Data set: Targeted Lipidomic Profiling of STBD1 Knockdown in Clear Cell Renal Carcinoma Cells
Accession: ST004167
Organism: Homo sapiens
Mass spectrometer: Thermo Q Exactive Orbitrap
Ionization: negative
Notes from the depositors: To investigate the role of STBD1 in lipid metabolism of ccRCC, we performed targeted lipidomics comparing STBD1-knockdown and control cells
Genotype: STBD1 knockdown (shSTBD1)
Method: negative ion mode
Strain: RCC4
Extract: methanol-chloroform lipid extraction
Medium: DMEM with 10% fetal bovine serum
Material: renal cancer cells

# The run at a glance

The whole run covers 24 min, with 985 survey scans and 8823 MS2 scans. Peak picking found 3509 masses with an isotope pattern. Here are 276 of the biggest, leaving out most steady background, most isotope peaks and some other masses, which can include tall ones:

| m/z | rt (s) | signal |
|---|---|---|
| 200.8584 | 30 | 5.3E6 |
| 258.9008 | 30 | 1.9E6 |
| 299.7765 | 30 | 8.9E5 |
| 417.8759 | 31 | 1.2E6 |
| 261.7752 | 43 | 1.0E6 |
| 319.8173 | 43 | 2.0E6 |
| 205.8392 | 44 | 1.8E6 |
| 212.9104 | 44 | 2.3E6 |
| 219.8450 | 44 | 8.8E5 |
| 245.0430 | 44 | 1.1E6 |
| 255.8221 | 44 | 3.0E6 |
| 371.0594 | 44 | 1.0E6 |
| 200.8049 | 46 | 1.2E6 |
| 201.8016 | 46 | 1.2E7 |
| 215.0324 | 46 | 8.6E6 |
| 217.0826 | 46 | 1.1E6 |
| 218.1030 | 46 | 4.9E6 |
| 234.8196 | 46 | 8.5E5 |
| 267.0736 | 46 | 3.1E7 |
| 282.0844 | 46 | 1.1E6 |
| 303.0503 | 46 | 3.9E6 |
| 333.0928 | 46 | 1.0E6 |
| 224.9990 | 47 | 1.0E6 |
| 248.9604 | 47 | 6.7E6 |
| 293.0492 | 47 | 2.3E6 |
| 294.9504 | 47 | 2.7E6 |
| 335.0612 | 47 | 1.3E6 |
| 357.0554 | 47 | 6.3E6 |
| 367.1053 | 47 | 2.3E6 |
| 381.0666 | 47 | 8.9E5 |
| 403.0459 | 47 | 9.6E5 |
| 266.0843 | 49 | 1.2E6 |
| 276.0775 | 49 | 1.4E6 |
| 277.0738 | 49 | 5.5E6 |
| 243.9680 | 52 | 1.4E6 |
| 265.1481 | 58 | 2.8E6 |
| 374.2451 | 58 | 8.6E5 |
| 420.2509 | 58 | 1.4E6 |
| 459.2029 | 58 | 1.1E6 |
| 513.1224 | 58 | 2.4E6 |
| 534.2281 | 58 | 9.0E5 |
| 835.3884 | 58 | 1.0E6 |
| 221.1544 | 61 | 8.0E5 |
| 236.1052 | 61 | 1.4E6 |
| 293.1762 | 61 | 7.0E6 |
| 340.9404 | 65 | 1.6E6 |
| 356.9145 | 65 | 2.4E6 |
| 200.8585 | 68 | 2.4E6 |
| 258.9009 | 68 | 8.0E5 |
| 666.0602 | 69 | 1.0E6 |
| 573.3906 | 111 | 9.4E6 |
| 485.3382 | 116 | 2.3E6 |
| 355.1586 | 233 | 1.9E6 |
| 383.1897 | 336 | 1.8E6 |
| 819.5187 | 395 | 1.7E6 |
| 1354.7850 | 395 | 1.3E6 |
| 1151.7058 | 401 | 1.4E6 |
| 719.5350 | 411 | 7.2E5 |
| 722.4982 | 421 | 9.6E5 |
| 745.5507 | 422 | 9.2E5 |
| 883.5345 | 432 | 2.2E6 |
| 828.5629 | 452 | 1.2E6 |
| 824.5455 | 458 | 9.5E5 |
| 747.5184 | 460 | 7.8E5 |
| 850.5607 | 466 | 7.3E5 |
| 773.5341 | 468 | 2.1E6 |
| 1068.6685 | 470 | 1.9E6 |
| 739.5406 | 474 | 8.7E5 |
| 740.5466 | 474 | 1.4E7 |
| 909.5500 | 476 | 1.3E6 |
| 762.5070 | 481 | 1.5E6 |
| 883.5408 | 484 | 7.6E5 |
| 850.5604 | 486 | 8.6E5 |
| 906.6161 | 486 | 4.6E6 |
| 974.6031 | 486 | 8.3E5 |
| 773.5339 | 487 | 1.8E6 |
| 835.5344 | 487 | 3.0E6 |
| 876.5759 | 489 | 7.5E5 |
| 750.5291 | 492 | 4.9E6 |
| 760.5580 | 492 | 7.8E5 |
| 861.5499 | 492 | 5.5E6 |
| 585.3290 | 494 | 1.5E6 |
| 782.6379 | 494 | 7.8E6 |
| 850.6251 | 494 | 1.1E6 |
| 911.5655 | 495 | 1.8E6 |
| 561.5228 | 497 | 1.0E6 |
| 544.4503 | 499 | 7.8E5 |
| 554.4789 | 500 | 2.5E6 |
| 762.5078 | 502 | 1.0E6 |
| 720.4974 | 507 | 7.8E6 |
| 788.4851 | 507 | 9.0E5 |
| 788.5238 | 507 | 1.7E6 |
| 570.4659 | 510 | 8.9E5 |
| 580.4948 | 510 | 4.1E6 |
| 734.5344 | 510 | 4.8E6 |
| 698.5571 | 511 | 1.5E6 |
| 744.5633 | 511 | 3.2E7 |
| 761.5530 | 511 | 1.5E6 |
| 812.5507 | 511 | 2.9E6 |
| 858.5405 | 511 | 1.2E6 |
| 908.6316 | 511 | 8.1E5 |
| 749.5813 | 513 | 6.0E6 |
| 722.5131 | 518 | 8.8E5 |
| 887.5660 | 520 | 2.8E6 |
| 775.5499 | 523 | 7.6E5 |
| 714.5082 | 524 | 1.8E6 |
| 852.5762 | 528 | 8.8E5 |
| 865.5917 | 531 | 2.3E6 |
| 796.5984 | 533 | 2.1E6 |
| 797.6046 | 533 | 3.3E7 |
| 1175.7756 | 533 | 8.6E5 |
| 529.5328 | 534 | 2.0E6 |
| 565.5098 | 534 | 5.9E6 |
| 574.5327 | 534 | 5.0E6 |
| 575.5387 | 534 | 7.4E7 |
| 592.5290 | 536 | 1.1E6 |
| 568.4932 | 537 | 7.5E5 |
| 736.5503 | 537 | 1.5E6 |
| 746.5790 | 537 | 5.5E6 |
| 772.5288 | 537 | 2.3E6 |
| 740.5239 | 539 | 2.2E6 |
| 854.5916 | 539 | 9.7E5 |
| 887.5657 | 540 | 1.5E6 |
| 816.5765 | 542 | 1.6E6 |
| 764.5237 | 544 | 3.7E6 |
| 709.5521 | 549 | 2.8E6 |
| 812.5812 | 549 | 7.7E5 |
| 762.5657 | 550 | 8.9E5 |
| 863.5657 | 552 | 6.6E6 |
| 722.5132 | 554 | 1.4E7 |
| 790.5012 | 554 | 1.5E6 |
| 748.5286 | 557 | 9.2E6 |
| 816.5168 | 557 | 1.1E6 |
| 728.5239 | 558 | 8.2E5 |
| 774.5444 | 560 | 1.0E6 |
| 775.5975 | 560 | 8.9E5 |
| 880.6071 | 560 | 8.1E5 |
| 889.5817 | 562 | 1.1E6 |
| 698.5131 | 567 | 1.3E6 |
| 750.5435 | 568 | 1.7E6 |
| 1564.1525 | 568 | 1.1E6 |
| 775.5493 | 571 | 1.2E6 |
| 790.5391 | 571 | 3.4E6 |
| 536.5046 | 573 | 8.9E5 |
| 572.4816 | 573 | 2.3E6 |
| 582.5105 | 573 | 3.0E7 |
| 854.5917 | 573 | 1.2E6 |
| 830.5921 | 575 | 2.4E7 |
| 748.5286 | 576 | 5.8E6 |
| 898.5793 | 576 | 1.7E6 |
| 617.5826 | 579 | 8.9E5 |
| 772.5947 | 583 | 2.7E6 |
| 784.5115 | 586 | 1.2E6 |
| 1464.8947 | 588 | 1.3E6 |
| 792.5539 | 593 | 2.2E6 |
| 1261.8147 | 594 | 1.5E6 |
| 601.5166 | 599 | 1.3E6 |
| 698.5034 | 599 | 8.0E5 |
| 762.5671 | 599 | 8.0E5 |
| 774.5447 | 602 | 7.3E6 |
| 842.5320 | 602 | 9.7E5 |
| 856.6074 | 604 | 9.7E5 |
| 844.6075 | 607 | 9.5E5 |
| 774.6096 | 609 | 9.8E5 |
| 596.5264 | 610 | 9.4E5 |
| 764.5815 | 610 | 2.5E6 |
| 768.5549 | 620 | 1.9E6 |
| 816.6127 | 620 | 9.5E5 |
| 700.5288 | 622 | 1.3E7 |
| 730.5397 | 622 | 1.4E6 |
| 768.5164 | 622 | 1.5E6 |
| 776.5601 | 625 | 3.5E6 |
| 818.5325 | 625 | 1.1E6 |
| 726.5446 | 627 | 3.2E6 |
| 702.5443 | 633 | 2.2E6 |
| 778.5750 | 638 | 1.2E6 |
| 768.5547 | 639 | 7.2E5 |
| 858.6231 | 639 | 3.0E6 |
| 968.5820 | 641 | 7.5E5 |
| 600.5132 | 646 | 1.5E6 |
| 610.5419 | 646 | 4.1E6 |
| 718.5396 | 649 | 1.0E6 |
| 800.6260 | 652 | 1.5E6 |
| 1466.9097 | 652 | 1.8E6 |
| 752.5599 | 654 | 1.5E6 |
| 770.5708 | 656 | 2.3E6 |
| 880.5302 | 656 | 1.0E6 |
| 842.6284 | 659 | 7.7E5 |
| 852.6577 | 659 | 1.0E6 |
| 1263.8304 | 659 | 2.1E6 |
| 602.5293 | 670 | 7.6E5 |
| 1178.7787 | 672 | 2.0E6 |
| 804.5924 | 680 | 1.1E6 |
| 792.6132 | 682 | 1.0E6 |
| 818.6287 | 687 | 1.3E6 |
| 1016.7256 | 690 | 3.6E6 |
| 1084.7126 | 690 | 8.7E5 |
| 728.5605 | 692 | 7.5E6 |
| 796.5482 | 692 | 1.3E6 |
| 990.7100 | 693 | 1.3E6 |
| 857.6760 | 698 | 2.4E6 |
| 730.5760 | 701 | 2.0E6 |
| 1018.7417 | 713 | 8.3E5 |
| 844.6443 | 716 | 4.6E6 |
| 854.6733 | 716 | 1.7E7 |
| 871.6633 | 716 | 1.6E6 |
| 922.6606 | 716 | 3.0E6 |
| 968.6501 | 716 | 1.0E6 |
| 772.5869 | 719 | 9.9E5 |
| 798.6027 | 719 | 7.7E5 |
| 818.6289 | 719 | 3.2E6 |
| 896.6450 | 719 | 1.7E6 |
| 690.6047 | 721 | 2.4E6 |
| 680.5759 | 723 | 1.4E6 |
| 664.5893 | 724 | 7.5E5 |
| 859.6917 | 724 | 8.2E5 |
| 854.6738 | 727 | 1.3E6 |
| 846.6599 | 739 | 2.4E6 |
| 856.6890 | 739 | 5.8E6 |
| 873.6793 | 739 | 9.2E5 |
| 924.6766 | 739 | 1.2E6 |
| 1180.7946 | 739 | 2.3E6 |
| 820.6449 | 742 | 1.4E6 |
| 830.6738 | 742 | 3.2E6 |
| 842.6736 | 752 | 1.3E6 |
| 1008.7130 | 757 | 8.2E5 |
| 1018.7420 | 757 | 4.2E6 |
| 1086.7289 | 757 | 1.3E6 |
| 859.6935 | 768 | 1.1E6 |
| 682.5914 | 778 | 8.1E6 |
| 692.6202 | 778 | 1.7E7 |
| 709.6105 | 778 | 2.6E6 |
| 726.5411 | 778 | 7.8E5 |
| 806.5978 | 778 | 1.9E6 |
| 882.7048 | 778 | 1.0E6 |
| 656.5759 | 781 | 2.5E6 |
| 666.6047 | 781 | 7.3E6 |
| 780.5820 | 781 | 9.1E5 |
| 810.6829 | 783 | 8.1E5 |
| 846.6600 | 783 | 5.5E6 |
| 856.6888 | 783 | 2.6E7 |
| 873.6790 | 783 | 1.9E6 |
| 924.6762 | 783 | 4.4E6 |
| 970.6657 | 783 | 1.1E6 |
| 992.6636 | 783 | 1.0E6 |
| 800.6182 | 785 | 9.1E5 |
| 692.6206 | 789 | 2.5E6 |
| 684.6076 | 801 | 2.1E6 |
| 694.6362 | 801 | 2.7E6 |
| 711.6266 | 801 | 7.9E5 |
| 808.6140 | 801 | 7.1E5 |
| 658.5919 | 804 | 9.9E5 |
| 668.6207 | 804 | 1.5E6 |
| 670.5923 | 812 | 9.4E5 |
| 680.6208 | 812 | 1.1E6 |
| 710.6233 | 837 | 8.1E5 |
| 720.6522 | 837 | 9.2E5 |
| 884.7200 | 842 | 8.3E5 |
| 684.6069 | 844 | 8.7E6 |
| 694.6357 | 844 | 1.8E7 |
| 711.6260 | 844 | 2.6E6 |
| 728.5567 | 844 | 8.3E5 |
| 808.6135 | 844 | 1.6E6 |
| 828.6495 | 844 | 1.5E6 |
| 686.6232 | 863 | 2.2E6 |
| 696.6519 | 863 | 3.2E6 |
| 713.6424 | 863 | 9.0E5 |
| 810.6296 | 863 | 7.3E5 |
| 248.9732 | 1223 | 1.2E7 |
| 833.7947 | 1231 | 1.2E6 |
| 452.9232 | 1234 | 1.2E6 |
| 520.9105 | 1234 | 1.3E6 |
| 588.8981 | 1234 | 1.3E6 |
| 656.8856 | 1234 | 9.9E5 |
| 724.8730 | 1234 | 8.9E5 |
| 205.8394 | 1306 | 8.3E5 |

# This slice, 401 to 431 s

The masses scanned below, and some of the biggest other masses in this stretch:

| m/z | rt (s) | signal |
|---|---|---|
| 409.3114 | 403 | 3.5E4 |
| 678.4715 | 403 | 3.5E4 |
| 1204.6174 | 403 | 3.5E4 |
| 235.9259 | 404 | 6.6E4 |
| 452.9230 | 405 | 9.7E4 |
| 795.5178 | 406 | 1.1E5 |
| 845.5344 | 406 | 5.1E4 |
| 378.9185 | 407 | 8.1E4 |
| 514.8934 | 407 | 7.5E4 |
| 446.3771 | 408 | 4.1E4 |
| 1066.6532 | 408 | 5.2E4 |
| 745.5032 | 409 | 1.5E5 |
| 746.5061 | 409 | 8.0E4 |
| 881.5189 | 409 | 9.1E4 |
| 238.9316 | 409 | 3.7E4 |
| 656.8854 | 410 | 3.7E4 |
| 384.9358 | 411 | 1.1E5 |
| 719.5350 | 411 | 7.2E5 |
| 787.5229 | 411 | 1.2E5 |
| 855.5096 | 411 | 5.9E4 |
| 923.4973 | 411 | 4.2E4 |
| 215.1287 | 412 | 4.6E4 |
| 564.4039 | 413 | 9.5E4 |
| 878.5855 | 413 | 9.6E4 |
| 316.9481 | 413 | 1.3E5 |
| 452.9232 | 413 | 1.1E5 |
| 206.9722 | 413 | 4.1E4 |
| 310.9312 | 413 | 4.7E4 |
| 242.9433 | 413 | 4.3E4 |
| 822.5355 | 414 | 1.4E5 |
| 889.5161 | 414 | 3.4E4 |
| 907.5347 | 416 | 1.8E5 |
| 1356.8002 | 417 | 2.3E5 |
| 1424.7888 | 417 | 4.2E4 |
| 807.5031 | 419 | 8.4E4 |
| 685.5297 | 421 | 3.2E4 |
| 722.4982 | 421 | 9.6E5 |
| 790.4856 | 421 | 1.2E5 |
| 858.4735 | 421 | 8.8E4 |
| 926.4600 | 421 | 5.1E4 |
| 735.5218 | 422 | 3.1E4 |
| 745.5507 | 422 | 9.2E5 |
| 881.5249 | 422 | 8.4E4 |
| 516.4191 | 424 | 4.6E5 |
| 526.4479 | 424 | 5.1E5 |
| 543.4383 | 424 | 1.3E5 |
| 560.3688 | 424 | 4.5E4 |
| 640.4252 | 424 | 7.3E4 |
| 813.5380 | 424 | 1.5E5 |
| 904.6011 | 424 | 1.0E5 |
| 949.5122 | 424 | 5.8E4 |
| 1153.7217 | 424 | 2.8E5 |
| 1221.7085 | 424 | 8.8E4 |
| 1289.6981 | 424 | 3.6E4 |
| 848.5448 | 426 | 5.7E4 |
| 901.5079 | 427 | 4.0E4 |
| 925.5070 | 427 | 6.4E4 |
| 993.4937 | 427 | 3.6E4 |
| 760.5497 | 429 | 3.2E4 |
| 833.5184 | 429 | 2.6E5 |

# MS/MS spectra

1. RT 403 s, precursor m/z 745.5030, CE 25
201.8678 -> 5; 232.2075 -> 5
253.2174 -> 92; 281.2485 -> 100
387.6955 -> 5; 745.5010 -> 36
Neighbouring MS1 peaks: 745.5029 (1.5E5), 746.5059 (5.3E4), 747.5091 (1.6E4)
Likely formula C40H75O10P ([M-H]-, ion C40H74O10P-). Likely class: Glycerophospholipids.
Peaks: m/z 745.5010 C40H74O10P- precursor | m/z 281.2485 C18H33O2- | m/z 253.2174 C16H29O2-

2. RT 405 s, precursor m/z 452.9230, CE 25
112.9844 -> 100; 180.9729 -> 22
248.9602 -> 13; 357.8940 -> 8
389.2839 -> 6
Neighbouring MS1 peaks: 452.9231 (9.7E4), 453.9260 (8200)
Probably not a sample metabolite as such: salt cluster ion, C7H7O14Na6-.

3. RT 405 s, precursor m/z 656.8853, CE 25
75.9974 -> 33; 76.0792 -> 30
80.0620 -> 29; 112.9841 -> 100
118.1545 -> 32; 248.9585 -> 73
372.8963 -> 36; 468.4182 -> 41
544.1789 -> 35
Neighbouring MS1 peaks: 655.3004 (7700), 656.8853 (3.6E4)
Likely inorganic or metal-containing ion. A better scan would help confirm this.

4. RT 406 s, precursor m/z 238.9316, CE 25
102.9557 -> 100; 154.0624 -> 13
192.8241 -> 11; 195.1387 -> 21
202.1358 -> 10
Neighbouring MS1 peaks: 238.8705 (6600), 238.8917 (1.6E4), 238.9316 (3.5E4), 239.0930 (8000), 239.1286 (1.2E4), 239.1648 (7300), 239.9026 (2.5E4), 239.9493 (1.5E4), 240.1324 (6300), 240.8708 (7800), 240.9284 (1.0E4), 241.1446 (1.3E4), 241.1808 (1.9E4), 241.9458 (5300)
Likely inorganic or metal-containing ion. A better scan would help confirm this. The spectrum may be mixed.

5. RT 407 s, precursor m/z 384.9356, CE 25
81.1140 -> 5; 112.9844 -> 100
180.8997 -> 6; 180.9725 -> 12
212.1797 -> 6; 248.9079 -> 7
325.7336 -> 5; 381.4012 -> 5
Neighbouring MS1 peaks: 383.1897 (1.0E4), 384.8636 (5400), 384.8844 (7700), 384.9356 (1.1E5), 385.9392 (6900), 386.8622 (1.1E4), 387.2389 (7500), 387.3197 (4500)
Probably not a sample metabolite as such: salt cluster ion, C6O6F9Na2-.

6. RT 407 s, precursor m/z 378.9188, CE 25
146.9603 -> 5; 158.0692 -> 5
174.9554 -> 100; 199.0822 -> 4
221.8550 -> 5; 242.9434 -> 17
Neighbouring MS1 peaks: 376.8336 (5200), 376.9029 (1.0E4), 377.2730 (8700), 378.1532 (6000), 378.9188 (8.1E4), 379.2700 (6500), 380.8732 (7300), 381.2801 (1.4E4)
Likely inorganic or metal-containing ion.

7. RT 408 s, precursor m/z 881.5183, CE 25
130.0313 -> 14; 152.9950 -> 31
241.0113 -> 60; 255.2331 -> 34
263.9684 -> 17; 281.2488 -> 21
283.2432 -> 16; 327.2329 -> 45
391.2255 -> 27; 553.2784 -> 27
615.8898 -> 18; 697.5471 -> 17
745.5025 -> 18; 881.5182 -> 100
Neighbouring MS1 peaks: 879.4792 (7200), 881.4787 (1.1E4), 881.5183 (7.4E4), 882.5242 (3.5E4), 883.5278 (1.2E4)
Level 3: PI 16:0_22:6 | C47H79O13P | [M-H]-.
Peaks: m/z 881.5182 C47H78O13P- precursor | m/z 745.5025 C40H74O10P- | m/z 553.2784 C25H46O11P- | m/z 391.2255 C19H36O6P- | m/z 327.2329 C22H31O2- | m/z 283.2432 C21H31- | m/z 281.2488 C18H33O2- | m/z 263.9684 C7H5O9P-• | m/z 255.2331 C16H31O2- | m/z 241.0113 C6H10O8P- | m/z 152.9950 C3H6O5P-

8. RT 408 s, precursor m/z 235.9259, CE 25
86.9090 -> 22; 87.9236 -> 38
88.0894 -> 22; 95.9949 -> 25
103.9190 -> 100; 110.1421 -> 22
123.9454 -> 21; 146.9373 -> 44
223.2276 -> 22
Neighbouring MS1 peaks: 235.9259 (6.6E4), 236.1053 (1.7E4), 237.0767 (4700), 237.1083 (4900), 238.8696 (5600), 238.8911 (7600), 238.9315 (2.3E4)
Likely inorganic or metal-containing ion.

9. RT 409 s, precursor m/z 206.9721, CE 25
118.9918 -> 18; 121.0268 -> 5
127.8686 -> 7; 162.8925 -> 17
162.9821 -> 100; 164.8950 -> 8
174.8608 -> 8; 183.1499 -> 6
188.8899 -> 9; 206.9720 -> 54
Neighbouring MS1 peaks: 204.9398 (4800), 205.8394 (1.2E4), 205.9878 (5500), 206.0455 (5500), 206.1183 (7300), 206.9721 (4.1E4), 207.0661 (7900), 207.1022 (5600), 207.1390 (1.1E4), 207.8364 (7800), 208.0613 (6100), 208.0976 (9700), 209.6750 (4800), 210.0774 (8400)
Likely inorganic or metal-containing ion.

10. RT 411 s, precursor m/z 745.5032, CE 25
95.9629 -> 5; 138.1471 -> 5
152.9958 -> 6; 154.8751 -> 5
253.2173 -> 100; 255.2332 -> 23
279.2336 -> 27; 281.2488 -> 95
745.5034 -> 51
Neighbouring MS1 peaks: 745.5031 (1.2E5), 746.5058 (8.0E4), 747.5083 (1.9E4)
PG 16:1_18:1, C40H75O10P, [M-H]-; phosphatidylglycerol (or its isomer BMP) by its class-specific fragments.
Peaks: m/z 745.5034 C40H74O10P- precursor | m/z 281.2488 C18H33O2- | m/z 279.2336 C18H31O2- | m/z 255.2332 C16H31O2- | m/z 253.2173 C16H29O2- | m/z 152.9958 C3H6O5P-

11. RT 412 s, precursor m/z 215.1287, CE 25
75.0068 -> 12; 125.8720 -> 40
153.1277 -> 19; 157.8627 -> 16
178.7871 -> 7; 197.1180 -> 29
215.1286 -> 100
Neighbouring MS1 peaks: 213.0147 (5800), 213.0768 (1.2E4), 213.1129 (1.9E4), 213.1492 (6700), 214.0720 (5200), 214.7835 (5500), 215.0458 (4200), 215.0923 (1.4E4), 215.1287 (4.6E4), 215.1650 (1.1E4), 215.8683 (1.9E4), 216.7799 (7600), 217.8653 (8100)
Likely formula C11H20O4 ([M-H]-, ion C11H19O4-).

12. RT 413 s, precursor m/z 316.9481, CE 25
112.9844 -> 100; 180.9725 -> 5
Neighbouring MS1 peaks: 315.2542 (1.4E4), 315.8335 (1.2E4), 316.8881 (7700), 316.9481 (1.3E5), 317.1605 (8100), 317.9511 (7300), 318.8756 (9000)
Probably not a sample metabolite as such: salt cluster ion, C5HO6F6Na2-.

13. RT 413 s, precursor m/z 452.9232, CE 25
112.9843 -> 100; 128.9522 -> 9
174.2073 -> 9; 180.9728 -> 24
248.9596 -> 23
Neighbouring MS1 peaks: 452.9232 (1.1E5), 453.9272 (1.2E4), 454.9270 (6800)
Probably not a sample metabolite as such: salt cluster ion, C7H7O14Na6-.

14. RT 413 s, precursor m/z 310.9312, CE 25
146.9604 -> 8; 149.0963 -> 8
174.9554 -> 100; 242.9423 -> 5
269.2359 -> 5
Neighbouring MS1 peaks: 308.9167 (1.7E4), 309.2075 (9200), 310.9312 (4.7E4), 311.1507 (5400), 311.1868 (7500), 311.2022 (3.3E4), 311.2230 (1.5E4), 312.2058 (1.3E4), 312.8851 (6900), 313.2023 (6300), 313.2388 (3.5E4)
Likely inorganic or metal-containing ion. The spectrum may be mixed.

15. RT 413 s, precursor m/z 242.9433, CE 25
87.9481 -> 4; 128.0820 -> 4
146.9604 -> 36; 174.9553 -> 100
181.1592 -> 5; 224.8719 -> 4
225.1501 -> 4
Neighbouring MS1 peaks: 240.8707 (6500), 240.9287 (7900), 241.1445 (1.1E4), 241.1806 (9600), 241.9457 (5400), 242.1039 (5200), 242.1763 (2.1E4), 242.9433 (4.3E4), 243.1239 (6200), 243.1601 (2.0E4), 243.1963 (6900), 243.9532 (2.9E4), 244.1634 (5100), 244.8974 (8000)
Likely inorganic or metal-containing ion. A better scan would help confirm this.

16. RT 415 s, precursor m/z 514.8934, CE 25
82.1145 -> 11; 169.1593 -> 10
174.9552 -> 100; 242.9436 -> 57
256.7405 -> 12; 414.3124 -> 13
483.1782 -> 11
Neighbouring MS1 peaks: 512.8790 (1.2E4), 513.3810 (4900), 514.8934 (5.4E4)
Likely inorganic or metal-containing ion.

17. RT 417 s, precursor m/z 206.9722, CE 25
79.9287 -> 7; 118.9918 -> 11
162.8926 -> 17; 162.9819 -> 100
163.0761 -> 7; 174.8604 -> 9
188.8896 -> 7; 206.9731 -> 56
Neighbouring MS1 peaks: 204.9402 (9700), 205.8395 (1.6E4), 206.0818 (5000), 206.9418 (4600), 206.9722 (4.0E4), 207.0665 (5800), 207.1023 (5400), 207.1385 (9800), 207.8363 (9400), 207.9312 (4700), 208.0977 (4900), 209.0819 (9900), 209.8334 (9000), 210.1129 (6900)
Likely inorganic or metal-containing ion.

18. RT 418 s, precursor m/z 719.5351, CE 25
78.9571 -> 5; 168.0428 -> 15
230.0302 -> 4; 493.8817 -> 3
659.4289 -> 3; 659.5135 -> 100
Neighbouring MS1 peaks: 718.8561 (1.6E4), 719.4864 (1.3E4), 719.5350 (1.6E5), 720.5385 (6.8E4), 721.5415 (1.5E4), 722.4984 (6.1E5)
sphingomyelin; SM 32:1;O2; C37H75N2O6P; [M+HCOO]-.
Peaks: m/z 659.5135 C36H72N2O6P- loss of C2H4O2 | m/z 168.0428 C4H11NO4P-

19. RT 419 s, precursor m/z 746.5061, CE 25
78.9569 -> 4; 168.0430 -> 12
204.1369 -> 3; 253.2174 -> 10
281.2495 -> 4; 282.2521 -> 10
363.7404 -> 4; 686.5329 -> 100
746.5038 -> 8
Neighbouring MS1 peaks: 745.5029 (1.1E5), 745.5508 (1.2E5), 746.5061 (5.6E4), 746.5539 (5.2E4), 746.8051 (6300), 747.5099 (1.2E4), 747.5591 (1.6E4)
The ion is C40H74O10P-. The selected precursor is its M+1 isotope peak. The spectrum may be mixed.

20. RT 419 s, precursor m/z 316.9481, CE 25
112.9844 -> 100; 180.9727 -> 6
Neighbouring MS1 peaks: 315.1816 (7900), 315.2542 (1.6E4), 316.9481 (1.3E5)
Likely inorganic or metal-containing ion.

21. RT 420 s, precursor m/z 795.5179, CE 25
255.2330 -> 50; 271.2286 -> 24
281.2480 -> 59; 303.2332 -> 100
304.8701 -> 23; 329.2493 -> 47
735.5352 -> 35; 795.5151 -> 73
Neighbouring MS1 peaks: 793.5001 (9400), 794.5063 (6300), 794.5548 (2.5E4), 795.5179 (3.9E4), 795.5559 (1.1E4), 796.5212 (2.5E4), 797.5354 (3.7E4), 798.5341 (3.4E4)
Tentative composition C44H76O10P-.
Peaks: m/z 795.5151 C44H76O10P- precursor | m/z 329.2493 C22H33O2- | m/z 303.2332 C20H31O2- | m/z 281.2480 C18H33O2- | m/z 271.2286 C16H31O3- | m/z 255.2330 C16H31O2-

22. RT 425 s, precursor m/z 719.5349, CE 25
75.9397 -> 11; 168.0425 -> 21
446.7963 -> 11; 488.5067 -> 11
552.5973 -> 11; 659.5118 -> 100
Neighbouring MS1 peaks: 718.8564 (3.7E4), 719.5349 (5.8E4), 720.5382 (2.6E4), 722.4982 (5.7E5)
[M+HCOO]- of SM 32:1;O2, C37H75N2O6P (rule-based lipid annotation).
Peaks: m/z 659.5118 C36H72N2O6P- loss of C2H4O2 | m/z 168.0425 C4H11NO4P-

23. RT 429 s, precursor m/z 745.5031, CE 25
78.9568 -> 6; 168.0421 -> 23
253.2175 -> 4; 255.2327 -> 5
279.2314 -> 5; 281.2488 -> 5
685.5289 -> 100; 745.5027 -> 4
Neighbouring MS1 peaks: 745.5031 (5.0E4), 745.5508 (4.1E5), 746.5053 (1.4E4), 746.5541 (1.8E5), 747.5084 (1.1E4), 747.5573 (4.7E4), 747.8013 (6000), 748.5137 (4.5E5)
The ion is C40H74O10P-. The spectrum may be mixed.

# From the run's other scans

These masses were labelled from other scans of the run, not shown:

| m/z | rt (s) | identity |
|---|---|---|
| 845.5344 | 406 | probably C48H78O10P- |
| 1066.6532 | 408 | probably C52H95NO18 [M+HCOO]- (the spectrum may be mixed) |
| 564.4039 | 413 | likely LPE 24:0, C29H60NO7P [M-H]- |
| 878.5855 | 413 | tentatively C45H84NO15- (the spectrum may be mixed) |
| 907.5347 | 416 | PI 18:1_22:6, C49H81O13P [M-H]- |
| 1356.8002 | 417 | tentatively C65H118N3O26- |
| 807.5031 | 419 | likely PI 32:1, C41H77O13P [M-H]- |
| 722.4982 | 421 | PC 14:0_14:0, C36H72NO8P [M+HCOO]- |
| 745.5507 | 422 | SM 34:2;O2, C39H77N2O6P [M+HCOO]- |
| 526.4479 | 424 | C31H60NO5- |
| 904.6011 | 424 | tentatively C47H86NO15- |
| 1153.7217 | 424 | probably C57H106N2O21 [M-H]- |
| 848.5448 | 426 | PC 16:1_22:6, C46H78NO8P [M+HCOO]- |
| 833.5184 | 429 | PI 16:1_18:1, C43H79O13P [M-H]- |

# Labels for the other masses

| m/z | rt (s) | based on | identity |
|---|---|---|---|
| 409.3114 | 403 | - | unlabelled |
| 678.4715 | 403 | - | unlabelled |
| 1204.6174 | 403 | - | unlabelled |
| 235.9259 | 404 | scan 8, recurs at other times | probably an inorganic or metal-containing ion (perhaps background, or a peak's tail) |
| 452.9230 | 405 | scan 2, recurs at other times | probably a salt cluster ion (perhaps background, or a peak's tail) |
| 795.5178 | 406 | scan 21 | tentatively C44H76O10P- |
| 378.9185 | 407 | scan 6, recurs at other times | probably an inorganic or metal-containing ion (perhaps background, or a peak's tail) |
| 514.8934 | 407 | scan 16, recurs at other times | probably an inorganic or metal-containing ion (perhaps background, or a peak's tail) |
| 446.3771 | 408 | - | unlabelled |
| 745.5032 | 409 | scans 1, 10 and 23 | PG 16:1_18:1 or its isomer BMP, C40H75O10P [M-H]- |
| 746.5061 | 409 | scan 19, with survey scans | probably an isotope peak of 745.5032 |
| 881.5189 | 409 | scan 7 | PI 16:0_22:6, C47H79O13P [M-H]- |
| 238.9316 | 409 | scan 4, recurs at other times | probably an inorganic or metal-containing ion (perhaps background, or a peak's tail) |
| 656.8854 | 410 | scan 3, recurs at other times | probably an inorganic or metal-containing ion (perhaps background, or a peak's tail) |
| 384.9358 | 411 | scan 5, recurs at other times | probably a salt cluster ion (perhaps background, or a peak's tail) |
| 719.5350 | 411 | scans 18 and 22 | SM 32:1;O2, C37H75N2O6P [M+HCOO]- |
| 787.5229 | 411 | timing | probably [M+HCOO+HCOONa]- of the molecule that gives 719.5350 (SM 32:1;O2) |
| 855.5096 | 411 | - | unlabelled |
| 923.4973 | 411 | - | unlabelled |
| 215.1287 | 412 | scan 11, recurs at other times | probably C11H20O4 [M-H]- (perhaps background, or a peak's tail) |
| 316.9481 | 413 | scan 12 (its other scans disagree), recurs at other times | probably a salt cluster ion (perhaps background, or a peak's tail) |
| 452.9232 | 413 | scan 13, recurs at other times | probably a salt cluster ion (perhaps background, or a peak's tail) |
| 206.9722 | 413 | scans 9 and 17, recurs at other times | probably an inorganic or metal-containing ion (perhaps background, or a peak's tail) |
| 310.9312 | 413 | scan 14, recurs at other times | probably an inorganic or metal-containing ion (perhaps background, or a peak's tail) |
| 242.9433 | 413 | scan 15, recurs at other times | probably an inorganic or metal-containing ion (perhaps background, or a peak's tail) |
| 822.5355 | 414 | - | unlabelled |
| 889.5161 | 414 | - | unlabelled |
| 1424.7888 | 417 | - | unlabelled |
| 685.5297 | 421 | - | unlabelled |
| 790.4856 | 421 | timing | probably [M+HCOO+HCOONa]- of the molecule that gives 722.4982 (PC 14:0_14:0) |
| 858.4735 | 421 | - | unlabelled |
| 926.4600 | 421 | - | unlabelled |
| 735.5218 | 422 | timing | probably [M+Cl]- of the molecule that gives 745.5507 (SM 34:2;O2) |
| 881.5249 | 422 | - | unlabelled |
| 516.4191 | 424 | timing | probably [M+Cl]- of the molecule that gives 526.4479 (C30H59NO3) |
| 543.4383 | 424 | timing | probably [M+NO3]- of the molecule that gives 526.4479 (C30H59NO3) |
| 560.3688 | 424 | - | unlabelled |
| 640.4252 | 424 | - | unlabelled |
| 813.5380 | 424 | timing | probably [M+HCOO+HCOONa]- of the molecule that gives 745.5507 (SM 34:2;O2) |
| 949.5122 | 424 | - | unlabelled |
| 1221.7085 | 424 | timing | probably [M-H+HCOONa]- of the molecule that gives 1153.7217 (C57H106N2O21) |
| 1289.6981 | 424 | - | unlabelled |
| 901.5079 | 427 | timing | probably [M-H+HCOONa]- of the molecule that gives 833.5184 (PI 16:1_18:1) |
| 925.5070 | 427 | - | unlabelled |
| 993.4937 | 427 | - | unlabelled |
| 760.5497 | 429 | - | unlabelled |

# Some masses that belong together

- At 411 s, 2 masses probably come from one molecule, SM 32:1;O2 (C37H75N2O6P): 719.5350 [M+HCOO]- and 787.5229 [M+HCOO+HCOONa]-.
- At 421 s, 2 masses probably come from one molecule, PC 14:0_14:0 (C36H72NO8P): 722.4982 [M+HCOO]- and 790.4856 [M+HCOO+HCOONa]-.
- At 422 s, 3 masses probably come from one molecule, SM 34:2;O2 (C39H77N2O6P): 745.5507 [M+HCOO]-, 735.5218 [M+Cl]- and 813.5380 [M+HCOO+HCOONa]-.
- At 424 s, 2 masses probably come from one molecule, C57H106N2O21: 1153.7217 [M-H]- and 1221.7085 [M-H+HCOONa]-.
- At 424 s, 3 masses probably come from one molecule, C30H59NO3: 526.4479 [M+HCOO]-, 516.4191 [M+Cl]- and 543.4383 [M+NO3]-.
- At 429 s, 2 masses probably come from one molecule, PI 16:1_18:1 (C43H79O13P): 833.5184 [M-H]- and 901.5079 [M-H+HCOONa]-.